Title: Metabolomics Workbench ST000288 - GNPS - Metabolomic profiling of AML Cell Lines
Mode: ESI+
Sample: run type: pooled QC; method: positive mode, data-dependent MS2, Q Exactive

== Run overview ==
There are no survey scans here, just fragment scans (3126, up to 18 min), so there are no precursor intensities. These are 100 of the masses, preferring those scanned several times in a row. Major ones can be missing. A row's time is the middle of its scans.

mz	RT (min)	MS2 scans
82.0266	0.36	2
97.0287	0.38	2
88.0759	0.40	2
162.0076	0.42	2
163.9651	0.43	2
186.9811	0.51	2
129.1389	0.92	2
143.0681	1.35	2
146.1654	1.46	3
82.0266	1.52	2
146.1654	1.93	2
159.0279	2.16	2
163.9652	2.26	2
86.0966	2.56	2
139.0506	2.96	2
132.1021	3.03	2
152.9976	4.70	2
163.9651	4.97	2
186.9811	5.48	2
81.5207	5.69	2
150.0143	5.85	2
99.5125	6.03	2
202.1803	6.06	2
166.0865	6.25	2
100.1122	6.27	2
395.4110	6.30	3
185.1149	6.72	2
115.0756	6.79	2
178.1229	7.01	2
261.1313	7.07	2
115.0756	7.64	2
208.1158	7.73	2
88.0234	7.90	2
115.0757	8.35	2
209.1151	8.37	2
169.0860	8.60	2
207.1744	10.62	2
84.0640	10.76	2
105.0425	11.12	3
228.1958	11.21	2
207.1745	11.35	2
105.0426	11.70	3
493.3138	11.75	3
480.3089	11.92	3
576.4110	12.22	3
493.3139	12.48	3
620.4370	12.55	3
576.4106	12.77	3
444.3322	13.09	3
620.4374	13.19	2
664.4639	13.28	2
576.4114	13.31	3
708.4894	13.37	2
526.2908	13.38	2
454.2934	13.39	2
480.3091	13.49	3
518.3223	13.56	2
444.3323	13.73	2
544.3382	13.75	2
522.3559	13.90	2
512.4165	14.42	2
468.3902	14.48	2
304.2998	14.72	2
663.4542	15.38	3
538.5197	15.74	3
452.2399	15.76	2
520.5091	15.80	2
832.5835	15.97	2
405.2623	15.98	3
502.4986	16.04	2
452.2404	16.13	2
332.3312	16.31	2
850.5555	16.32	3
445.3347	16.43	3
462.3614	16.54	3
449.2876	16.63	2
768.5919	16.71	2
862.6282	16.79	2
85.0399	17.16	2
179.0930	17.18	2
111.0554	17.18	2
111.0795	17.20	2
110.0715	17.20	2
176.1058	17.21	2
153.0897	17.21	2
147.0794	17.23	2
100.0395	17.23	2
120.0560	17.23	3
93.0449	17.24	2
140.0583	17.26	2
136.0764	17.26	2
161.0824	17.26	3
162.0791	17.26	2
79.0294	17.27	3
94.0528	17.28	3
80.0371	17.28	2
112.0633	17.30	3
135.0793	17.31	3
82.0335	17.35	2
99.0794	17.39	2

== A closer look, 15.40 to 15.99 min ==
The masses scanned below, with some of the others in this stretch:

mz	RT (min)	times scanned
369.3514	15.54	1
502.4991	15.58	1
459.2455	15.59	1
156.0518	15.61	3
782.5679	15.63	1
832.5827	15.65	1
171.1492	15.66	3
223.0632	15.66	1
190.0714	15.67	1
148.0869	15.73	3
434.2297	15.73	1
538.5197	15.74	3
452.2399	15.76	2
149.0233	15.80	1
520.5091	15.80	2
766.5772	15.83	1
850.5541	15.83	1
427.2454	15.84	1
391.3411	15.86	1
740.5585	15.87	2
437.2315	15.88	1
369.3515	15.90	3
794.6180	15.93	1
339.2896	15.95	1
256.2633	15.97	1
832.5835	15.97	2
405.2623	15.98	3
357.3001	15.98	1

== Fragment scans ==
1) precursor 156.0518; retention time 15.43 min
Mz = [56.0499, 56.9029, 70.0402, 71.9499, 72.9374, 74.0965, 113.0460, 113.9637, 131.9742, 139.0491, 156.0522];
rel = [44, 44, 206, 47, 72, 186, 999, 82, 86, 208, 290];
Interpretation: C4H6N5O2+; most likely C4H5N5O2 as [M+H]+. No structure assigned. Confidence 0.96.

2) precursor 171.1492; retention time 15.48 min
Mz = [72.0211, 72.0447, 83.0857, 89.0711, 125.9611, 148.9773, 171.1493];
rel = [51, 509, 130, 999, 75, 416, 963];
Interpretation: Fragments: 89.0711 C3H9N2O+, 83.0857 C6H11+, 72.0447 C3H6NO+. C9H19N2O+; most likely C9H18N2O as [M+H]+. No structure assigned. Confidence 0.92.
Ranked candidates for C9H18N2O [M+H]+: 3-Cyclohexyl-1,1-dimethylurea, CN(C)C(=O)NC1CCCCC1 0.27; not listed 0.73

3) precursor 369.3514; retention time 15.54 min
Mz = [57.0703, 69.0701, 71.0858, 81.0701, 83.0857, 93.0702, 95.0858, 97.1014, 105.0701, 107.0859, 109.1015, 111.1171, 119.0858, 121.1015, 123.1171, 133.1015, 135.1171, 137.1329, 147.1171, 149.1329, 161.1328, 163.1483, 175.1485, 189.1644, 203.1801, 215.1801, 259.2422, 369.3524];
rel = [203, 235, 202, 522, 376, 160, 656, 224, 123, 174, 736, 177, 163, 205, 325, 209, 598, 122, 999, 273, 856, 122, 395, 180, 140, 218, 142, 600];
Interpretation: Assigned ions: 161.1328 C12H17+, 147.1171 C11H15+, 109.1015 C8H13+. Composition C27H45+; not identified further. Confidence 1.00. Class: Steroids and steroid derivatives.

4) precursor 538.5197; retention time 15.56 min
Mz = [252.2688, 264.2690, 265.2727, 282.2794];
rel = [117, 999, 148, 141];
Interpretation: Fragments: 282.2794 C18H36NO+, 264.2690 C18H34N+. ceramide; Cer 18:1;O2/16:0; C34H67NO3; [M+H]+. Double-bond positions are not determined.

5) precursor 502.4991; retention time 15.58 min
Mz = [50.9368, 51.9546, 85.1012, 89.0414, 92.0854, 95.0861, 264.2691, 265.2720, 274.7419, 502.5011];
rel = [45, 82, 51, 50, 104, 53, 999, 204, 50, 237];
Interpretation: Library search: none. Tentative formulas, best first: C34H64NO+ 0.58. Under C34H64NO+: assigned product ions: 264.2691 C18H34N+, 95.0861 C7H11+.

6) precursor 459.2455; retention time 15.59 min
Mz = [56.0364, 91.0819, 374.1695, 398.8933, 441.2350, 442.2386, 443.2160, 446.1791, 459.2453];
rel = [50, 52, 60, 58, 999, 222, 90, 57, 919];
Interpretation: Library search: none. Tentative formulas, best first: C20H35N4O8+ 0.30. Neutral losses: H2O to 441.2350.

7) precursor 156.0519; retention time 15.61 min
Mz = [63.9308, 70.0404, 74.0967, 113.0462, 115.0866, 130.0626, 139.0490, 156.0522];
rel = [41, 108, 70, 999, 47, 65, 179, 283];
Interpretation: C4H6N5O2+; most likely C4H5N5O2 as [M+H]+. No structure assigned. Confidence 0.98.

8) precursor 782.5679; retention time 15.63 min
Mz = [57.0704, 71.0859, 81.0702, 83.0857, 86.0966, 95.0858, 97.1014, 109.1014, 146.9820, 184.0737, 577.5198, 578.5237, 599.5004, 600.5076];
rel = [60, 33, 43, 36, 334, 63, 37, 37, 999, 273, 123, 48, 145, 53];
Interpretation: Assigned product ions: 599.5004 C37H68NaO4+, 146.9820 C2H5NaO4P+, 86.0966 C5H12N+. Lipid PC 34:1 (C42H82NO8P, [M+Na]+); chains and positions are not fixed. Confidence 0.93.

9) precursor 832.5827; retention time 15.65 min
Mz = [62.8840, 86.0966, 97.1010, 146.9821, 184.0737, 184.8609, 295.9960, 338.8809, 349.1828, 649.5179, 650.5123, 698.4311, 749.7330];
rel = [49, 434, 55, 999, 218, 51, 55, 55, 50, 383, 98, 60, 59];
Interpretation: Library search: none. No formula scored well.

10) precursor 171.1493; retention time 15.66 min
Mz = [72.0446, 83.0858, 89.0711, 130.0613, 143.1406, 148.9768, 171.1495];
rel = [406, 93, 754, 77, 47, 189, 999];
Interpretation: Fragment formulas: 89.0711 C3H9N2O+, 83.0858 C6H11+, 72.0446 C3H6NO+. C9H19N2O+; most likely C9H18N2O as [M+H]+. No structure assigned. Confidence 0.89.
Ranked candidates for C9H18N2O [M+H]+: 3-Cyclohexyl-1,1-dimethylurea, CN(C)C(=O)NC1CCCCC1 0.25; not listed 0.75

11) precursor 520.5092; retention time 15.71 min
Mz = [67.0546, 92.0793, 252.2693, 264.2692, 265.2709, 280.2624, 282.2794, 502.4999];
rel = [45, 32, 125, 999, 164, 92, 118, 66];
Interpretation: Peaks explained: 502.4999 C34H64NO+, 282.2794 C18H36NO+, 264.2692 C18H34N+, 252.2693 C17H34N+, 67.0546 C5H7+. Lipid: Cer 18:1;O2/16:0 (C34H67NO3, [M+H-H2O]+). Double-bond positions are not determined.

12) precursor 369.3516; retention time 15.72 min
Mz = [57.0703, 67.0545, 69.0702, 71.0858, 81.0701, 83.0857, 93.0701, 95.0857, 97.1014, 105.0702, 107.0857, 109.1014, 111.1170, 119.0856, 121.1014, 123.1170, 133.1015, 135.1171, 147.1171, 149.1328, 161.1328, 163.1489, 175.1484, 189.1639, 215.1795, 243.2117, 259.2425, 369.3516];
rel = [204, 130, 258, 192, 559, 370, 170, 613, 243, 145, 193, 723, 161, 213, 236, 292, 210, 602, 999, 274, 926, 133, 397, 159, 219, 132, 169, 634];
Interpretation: Assigned product ions: 161.1328 C12H17+, 147.1171 C11H15+, 109.1014 C8H13+, 95.0857 C7H11+. Composition C27H45+; not identified further. Confidence 1.00. Class: Steroids and steroid derivatives.

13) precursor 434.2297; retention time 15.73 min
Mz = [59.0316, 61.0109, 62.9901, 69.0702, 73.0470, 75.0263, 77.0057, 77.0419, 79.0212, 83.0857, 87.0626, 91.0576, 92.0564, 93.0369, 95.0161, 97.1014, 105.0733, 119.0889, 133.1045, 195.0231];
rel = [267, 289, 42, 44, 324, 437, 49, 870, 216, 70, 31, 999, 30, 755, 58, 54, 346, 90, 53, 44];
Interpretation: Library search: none. Tentative formulas, best first: C23H36N3OS2+ 0.37.

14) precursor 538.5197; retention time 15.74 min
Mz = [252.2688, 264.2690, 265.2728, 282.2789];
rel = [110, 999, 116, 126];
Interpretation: Peaks explained: 282.2789 C18H36NO+, 264.2690 C18H34N+, 252.2688 C17H34N+. The fragments point to ceramide: Cer 18:1;O2/16:0, C34H67NO3, [M+H]+.

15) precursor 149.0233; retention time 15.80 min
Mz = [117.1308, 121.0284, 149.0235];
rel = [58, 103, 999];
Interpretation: Best ion formula, uncertain: C8H5O3+. This scan alone may not settle the call. Confidence 0.87.

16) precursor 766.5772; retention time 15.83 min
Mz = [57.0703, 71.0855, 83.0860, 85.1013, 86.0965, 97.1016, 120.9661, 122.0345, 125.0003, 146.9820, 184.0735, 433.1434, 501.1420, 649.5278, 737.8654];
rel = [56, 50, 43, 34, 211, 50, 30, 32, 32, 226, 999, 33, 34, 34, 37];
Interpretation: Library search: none. No formula scored well.

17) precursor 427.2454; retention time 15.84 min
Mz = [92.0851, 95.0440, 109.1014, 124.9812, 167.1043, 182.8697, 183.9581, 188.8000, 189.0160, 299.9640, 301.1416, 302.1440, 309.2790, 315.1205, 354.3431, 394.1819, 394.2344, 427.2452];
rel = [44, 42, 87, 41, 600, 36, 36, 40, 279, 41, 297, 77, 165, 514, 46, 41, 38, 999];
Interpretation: Assigned product ions: 315.1205 C16H20NaO5+, 301.1416 C16H22NaO4+, 189.0160 C8H6NaO4+, 167.1043 C8H16NaO2+, 109.1014 C8H13+. C24H36NaO5+; most likely C24H36O5 as [M+Na]+. No structure assigned. Confidence 0.95.
Ranked candidates for C24H36O5 [M+Na]+: CCCCC(CC)COC(=O)c1ccccc1C(=O)OCC(CC)CCC(C)=O (in silico) 0.08; 2-O-octanoyl 1-O-octyl benzene-1,2-dicarboxylate, CCCCCCCCOC(=O)c1ccccc1C(=O)OC(=O)CCCCCCC 0.05; not listed 0.87

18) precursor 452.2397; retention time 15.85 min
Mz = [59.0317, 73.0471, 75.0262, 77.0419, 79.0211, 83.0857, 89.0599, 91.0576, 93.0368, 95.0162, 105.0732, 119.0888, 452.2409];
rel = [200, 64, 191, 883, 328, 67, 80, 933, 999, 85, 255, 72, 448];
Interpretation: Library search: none. No formula scored well.

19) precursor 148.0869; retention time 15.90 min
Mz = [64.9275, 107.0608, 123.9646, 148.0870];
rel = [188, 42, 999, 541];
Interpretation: Likely inorganic or metal-containing ion. Confidence 0.80.

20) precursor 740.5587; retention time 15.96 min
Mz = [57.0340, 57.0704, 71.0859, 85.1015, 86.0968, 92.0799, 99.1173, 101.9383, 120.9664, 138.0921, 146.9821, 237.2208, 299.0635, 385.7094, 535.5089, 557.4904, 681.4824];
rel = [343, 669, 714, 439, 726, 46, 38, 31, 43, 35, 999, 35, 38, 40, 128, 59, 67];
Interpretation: Best ion formula, uncertain: C40H80NNaO7P+. This scan alone may not settle the call. Confidence 0.50.

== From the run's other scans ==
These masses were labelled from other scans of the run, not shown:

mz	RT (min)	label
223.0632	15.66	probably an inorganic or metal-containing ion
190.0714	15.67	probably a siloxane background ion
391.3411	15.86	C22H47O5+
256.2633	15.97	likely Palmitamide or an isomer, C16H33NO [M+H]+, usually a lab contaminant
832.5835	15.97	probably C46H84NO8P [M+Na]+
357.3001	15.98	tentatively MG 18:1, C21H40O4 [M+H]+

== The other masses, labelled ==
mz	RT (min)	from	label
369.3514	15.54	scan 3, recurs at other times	C27H45+ (perhaps background, or a peak's tail)
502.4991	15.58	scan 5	unknown
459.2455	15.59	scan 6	unknown
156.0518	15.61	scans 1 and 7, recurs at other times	probably C4H5N5O2 [M+H]+ (perhaps background, or a peak's tail)
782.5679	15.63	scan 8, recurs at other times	PC 34:1, C42H82NO8P [M+Na]+ (perhaps background, or a peak's tail)
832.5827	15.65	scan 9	unknown
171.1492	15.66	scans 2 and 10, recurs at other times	probably C9H18N2O [M+H]+ (perhaps background, or a peak's tail)
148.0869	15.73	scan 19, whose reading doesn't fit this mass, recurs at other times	unknown (perhaps background, or a peak's tail)
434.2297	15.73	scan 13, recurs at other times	unknown (perhaps background, or a peak's tail)
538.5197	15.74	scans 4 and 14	Cer 18:1;O2/16:0, C34H67NO3 [M+H]+
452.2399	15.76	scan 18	unknown
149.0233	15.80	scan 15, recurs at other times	tentatively C8H5O3+ (perhaps background, or a peak's tail)
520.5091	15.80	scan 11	Cer 18:1;O2/16:0, C34H67NO3 [M+H-H2O]+
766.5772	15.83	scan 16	unknown
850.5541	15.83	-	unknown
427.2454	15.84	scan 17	probably C24H36O5 [M+Na]+
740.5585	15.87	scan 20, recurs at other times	tentatively C40H80NNaO7P+ (perhaps background, or a peak's tail)
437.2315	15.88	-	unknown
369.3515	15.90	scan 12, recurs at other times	C27H45+ (perhaps background, or a peak's tail)
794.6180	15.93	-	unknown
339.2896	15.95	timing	probably [M+H-H2O]+ of the molecule that gives 357.3001 (tentatively MG 18:1)
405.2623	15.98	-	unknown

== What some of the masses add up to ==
- At 15.98 min, 2 masses probably come from one molecule, tentatively MG 18:1 (C21H40O4): 357.3001 [M+H]+ and 339.2896 [M+H-H2O]+.